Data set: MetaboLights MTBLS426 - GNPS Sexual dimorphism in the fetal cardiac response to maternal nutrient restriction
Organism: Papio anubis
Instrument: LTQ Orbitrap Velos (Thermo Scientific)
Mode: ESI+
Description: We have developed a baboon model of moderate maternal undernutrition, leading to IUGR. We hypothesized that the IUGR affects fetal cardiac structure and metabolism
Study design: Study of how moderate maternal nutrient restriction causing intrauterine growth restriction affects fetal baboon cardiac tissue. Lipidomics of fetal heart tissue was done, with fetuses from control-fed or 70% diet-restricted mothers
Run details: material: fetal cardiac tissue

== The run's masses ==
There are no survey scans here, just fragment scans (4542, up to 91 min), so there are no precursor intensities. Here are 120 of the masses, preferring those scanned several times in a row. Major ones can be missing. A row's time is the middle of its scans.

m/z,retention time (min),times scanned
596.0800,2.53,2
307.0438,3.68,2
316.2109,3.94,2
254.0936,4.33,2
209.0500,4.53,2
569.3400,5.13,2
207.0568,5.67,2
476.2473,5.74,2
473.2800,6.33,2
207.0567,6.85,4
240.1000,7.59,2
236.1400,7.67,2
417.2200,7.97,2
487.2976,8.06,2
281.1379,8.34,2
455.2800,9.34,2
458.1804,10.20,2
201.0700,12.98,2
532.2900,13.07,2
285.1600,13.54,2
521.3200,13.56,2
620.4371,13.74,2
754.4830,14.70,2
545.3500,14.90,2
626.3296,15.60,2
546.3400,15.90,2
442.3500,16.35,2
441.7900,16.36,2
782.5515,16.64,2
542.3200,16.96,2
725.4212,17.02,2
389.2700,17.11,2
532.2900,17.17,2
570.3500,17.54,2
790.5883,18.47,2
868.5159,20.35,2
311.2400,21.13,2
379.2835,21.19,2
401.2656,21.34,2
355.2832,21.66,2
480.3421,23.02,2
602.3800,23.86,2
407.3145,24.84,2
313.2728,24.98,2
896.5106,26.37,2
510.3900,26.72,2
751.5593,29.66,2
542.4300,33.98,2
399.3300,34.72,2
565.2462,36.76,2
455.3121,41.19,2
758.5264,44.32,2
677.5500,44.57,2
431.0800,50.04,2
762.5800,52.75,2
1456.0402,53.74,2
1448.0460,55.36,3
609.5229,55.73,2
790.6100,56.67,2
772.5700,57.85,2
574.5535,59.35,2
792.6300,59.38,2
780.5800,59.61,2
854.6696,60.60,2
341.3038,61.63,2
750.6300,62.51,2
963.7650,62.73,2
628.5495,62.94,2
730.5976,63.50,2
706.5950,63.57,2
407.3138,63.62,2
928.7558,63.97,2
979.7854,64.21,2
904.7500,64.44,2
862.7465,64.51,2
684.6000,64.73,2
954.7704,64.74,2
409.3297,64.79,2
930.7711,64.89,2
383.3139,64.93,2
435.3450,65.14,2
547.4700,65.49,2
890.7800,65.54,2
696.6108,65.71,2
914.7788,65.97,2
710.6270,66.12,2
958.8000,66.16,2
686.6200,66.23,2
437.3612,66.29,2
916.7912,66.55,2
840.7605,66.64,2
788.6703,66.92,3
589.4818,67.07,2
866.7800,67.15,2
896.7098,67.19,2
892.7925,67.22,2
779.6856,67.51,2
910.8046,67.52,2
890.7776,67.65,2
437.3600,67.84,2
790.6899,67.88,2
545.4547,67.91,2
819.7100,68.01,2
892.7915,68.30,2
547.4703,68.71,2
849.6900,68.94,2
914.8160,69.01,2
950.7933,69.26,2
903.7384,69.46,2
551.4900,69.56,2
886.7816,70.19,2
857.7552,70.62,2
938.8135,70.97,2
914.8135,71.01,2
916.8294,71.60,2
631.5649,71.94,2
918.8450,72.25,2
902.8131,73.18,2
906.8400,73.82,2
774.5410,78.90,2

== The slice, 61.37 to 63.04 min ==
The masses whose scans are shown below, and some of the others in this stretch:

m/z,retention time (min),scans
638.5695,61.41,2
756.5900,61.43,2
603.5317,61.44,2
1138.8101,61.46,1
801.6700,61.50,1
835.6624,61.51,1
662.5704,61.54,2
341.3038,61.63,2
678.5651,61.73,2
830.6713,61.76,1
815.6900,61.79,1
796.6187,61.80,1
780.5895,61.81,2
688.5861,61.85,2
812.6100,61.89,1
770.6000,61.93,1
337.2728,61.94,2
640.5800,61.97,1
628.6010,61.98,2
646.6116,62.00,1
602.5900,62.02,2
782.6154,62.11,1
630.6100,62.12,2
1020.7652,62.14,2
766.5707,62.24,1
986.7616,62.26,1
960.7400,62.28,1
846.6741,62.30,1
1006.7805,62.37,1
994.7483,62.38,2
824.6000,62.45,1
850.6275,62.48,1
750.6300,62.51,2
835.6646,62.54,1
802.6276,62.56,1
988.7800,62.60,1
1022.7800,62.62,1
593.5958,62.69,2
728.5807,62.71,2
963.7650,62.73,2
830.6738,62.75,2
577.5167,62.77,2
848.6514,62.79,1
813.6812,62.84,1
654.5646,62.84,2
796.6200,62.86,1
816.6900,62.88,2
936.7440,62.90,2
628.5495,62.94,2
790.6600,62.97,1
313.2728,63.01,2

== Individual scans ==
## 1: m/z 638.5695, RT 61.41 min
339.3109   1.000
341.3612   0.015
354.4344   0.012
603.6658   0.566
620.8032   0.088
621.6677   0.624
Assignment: Composition C39H76NO5+; not identified further. A better scan would help confirm this. Some main peaks are unassigned, so the spectrum may be mixed.

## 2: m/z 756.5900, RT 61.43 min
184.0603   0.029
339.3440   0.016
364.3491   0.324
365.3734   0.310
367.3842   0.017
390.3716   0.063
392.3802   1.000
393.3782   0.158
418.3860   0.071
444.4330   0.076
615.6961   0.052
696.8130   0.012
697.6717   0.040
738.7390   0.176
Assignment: Composition C43H83NO7P+; not identified further. A better scan would help confirm this. Some main peaks are unassigned, so the spectrum may be mixed.

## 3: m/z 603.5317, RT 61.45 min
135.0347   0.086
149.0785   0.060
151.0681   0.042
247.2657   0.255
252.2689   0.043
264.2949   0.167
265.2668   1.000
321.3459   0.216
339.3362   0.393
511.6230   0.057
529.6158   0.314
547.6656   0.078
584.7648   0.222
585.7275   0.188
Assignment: Composition C39H71O4+; not identified further. A better scan would help confirm this. Some main peaks are unassigned, so the spectrum may be mixed.

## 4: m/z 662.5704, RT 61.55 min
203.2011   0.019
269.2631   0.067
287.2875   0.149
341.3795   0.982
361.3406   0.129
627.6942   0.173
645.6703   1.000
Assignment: Composition C41H76NO5+; not identified further. A better scan would help confirm this. Some main peaks are unassigned, so the spectrum may be mixed.

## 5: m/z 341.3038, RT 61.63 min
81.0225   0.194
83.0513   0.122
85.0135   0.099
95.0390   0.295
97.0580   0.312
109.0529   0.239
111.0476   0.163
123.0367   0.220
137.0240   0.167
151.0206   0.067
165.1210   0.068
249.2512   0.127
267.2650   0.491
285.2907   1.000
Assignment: Composition C21H41O3+; not identified further. A better scan would help confirm this. Some main peaks are unassigned, so the spectrum may be mixed.

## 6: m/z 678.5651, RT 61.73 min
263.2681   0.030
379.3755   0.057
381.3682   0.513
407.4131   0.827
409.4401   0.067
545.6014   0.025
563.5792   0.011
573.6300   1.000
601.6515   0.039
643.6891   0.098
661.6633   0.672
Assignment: Composition C41H76NO6+; not identified further. A better scan would help confirm this. Some main peaks are unassigned, so the spectrum may be mixed.

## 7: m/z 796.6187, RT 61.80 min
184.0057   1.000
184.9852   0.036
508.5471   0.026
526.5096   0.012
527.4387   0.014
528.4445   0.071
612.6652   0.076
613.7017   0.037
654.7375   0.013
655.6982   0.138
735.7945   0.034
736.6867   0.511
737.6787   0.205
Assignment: Ion formula probably C46H87NO7P+. A better scan would help confirm this.

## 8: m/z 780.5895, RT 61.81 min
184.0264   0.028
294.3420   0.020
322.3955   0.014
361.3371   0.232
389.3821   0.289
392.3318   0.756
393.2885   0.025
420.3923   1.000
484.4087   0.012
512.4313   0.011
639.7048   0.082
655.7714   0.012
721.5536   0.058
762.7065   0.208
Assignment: Ion formula probably C45H83NO7P+.

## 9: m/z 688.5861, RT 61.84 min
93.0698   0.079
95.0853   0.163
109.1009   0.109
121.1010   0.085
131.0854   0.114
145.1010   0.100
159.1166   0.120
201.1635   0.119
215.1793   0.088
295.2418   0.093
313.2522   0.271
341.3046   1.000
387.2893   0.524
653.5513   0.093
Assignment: Fragments are those of a diacylglycerol. Mass fits DG 18:0_22:5, C43H74O5, as [M+NH4]+.
Fragment ions: 653.5513 C43H73O4+ (loss of H2O + NH3); 387.2893 C25H39O3+; 341.3046 C21H41O3+; 313.2522 C22H33O+; 295.2418 C22H31+; 215.1793 C16H23+; 201.1635 C15H21+; 159.1166 C12H15+; 145.1010 C11H13+; 131.0854 C10H11+; 121.1010 C9H13+; 109.1009 C8H13+; 95.0853 C7H11+; 93.0698 C7H9+

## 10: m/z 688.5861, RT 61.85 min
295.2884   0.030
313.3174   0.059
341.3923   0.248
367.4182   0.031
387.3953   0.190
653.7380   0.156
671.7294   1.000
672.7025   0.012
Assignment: Composition C43H78NO5+; not identified further. A better scan would help confirm this. Some main peaks are unassigned, so the spectrum may be mixed.

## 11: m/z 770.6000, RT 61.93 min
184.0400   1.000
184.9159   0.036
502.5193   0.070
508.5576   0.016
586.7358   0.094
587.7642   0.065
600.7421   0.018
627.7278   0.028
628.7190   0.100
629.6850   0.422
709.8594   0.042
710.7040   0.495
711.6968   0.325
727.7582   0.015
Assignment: Ion formula probably C44H85NO7P+. A better scan would help confirm this. Some main peaks are unassigned, so the spectrum may be mixed.

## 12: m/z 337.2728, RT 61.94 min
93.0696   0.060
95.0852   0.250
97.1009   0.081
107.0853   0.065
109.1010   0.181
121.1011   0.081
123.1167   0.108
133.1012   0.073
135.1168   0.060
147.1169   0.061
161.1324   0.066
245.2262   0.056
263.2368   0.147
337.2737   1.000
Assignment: Likely the lipid MG 18:2 (C21H38O4, [M+H-H2O]+).
Fragment ions: 337.2737 C21H37O3+ (precursor); 263.2368 C18H31O+ (loss of C3H6O2); 245.2262 C18H29+ (loss of C3H8O3); 161.1324 C12H17+; 147.1169 C11H15+; 135.1168 C10H15+; 133.1012 C10H13+; 123.1167 C9H15+; 121.1011 C9H13+; 109.1010 C8H13+; 107.0853 C8H11+; 97.1009 C7H13+; 95.0852 C7H11+; 93.0696 C7H9+

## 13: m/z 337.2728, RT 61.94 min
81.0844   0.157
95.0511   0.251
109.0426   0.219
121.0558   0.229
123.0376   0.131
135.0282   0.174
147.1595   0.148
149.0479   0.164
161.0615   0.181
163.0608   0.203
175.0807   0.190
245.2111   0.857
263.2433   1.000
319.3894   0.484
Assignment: Ion formula probably C21H37O3+. Some main peaks are unassigned, so the spectrum may be mixed.

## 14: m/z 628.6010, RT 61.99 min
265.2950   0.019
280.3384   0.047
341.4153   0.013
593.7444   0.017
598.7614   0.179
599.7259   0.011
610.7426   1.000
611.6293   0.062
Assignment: Likely inorganic or metal-containing ion.

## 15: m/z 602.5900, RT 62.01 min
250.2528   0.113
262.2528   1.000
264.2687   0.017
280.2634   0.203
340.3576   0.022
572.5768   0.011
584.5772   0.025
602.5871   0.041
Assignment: Tentatively the lipid Cer 40:2;O2 (C40H77NO3, [M+H-H2O]+).
Fragment ions: 602.5871 C40H76NO2+ (precursor); 280.2634 C18H34NO+; 262.2528 C18H32N+; 250.2528 C17H32N+

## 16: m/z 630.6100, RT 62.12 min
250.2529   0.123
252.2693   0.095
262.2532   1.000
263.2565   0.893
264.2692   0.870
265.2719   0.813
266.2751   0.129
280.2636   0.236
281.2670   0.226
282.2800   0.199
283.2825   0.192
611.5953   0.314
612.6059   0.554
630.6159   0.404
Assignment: Unassigned.

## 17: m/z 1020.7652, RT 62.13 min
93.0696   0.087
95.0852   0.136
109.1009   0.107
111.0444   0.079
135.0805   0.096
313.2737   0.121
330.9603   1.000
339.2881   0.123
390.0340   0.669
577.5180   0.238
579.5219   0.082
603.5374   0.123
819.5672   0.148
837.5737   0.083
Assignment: By mass alone: 135.0805 C9H11O+, 111.0444 C6H7O2+, 109.1009 C8H13+, 95.0852 C7H11+, 93.0696 C7H9+.

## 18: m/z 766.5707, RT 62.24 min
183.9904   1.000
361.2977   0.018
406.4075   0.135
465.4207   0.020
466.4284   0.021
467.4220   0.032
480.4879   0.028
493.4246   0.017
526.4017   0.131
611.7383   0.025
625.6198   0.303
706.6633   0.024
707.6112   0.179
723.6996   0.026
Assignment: Ion formula probably C44H81NO7P+. A better scan would help confirm this.

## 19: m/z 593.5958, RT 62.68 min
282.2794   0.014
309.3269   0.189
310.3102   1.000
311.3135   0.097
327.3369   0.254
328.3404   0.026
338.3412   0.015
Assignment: [M+H]+ of C38H76N2O2; probably CCCCCCCCCCCCCCCCCC(=O)NCCNC(=O)CCCCCCCCCCCCCCCCC or a near isomer. Class: Fatty Acyls.
Fragment ions: 327.3369 C20H43N2O+; 310.3102 C20H40NO+; 309.3269 C20H41N2+

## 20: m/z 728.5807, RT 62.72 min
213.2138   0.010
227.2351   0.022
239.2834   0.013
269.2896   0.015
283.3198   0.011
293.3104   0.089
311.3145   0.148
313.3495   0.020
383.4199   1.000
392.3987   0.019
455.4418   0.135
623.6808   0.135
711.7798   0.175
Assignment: Composition C45H78NO6+; not identified further. A better scan would help confirm this. Some main peaks are unassigned, so the spectrum may be mixed.

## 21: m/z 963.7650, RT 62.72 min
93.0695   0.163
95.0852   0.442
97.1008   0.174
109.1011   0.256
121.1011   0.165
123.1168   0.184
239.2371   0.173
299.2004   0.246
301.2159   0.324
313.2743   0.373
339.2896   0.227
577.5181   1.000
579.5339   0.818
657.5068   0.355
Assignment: By mass alone: 123.1168 C9H15+, 121.1011 C9H13+, 109.1011 C8H13+, 97.1008 C7H13+, 95.0852 C7H11+, 93.0695 C7H9+.

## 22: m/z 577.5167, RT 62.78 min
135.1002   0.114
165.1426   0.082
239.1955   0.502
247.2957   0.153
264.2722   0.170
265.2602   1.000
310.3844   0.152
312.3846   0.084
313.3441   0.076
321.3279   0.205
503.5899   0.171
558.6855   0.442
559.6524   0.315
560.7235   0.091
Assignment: Composition C37H69O4+; not identified further. A better scan would help confirm this. Some main peaks are unassigned, so the spectrum may be mixed.

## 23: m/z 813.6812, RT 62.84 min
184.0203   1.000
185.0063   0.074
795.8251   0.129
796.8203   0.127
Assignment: Ion formula probably C47H94N2O6P+. Another ion of the same compound would help confirm this.

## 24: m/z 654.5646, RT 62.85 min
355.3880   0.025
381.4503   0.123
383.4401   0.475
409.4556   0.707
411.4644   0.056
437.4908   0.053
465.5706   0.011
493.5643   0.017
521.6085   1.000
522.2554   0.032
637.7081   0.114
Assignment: Composition C39H76NO6+; not identified further. A better scan would help confirm this. Some main peaks are unassigned, so the spectrum may be mixed.

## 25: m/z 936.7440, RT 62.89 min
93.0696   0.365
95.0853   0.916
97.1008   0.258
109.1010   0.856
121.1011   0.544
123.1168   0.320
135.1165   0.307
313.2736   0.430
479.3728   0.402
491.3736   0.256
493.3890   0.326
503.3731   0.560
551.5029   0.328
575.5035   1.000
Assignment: By mass alone: 135.1165 C10H15+, 123.1168 C9H15+, 121.1011 C9H13+, 109.1010 C8H13+, 97.1008 C7H13+, 95.0853 C7H11+, 93.0696 C7H9+.

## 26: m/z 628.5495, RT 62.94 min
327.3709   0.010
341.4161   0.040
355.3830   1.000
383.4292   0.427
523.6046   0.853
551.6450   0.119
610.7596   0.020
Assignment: Composition C37H74NO6+; not identified further. A better scan would help confirm this.

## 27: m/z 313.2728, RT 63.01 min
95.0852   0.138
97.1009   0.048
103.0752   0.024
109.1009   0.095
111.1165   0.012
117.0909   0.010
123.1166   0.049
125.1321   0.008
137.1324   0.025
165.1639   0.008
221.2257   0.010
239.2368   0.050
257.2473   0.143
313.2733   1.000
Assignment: Composition C19H37O3+; not identified further.
Fragment ions: 313.2733 C19H37O3+ (precursor); 257.2473 C16H33O2+ (loss of C3H4O); 239.2368 C16H31O+ (loss of C3H6O2); 221.2257 C16H29+ (loss of C3H8O3); 165.1639 C12H21+; 137.1324 C10H17+; 125.1321 C9H17+; 123.1166 C9H15+; 117.0909 C6H13O2+; 111.1165 C8H15+; 109.1009 C8H13+; 103.0752 C5H11O2+; 97.1009 C7H13+; 95.0852 C7H11+

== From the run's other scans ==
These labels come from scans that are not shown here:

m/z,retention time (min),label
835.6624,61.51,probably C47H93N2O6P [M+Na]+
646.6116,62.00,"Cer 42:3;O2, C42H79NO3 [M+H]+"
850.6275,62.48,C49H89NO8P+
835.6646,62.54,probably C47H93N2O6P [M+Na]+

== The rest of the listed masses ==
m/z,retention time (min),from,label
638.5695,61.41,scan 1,probably C39H76NO5+ (the spectrum may be mixed)
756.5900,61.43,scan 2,probably C43H83NO7P+ (the spectrum may be mixed)
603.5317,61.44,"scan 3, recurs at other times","probably C39H71O4+ (the spectrum may be mixed) (perhaps background, or a peak's tail)"
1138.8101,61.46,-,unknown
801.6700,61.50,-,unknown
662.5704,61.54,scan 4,probably C41H76NO5+ (the spectrum may be mixed)
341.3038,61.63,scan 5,probably C21H41O3+ (the spectrum may be mixed)
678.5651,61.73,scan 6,probably C41H76NO6+ (the spectrum may be mixed)
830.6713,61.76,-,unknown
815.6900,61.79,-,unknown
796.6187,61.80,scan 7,tentatively C46H87NO7P+
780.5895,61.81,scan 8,tentatively C45H83NO7P+
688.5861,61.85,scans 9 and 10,"DG 18:0_22:5, C43H74O5 [M+NH4]+"
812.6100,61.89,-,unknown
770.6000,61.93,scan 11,tentatively C44H85NO7P+ (the spectrum may be mixed)
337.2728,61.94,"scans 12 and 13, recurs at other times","likely MG 18:2, C21H38O4 [M+H-H2O]+ (perhaps background, or a peak's tail)"
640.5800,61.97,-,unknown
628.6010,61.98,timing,probably [M+H-H2O]+ of the molecule that gives 646.6116 (Cer 42:3;O2)
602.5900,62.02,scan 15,"tentatively Cer 40:2;O2, C40H77NO3 [M+H-H2O]+"
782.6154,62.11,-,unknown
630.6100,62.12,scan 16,unknown
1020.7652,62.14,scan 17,unknown
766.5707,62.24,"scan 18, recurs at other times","tentatively C44H81NO7P+ (perhaps background, or a peak's tail)"
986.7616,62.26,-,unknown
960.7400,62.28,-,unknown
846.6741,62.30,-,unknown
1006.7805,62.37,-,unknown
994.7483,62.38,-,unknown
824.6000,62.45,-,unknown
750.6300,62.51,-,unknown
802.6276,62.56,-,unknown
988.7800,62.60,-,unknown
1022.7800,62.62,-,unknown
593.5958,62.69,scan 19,"likely CCCCCCCCCCCCCCCCCC(=O)NCCNC(=O)CCCCCCCCCCCCCCCCC or an isomer, C38H76N2O2 [M+H]+, usually a lab contaminant"
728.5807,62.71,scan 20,probably C45H78NO6+ (the spectrum may be mixed)
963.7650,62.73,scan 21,unknown
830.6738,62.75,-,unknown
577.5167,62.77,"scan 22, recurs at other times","probably C37H69O4+ (the spectrum may be mixed) (perhaps background, or a peak's tail)"
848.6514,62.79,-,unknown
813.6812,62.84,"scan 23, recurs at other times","tentatively C47H94N2O6P+ (perhaps background, or a peak's tail)"
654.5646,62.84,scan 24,probably C39H76NO6+ (the spectrum may be mixed)
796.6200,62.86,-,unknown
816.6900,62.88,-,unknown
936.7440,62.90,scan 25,unknown
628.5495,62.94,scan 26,probably C37H74NO6+
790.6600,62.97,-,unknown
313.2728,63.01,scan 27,C19H37O3+

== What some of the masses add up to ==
- At 62.00 min, 2 masses probably come from one molecule, Cer 42:3;O2 (C42H79NO3): 646.6116 [M+H]+ and 628.6010 [M+H-H2O]+.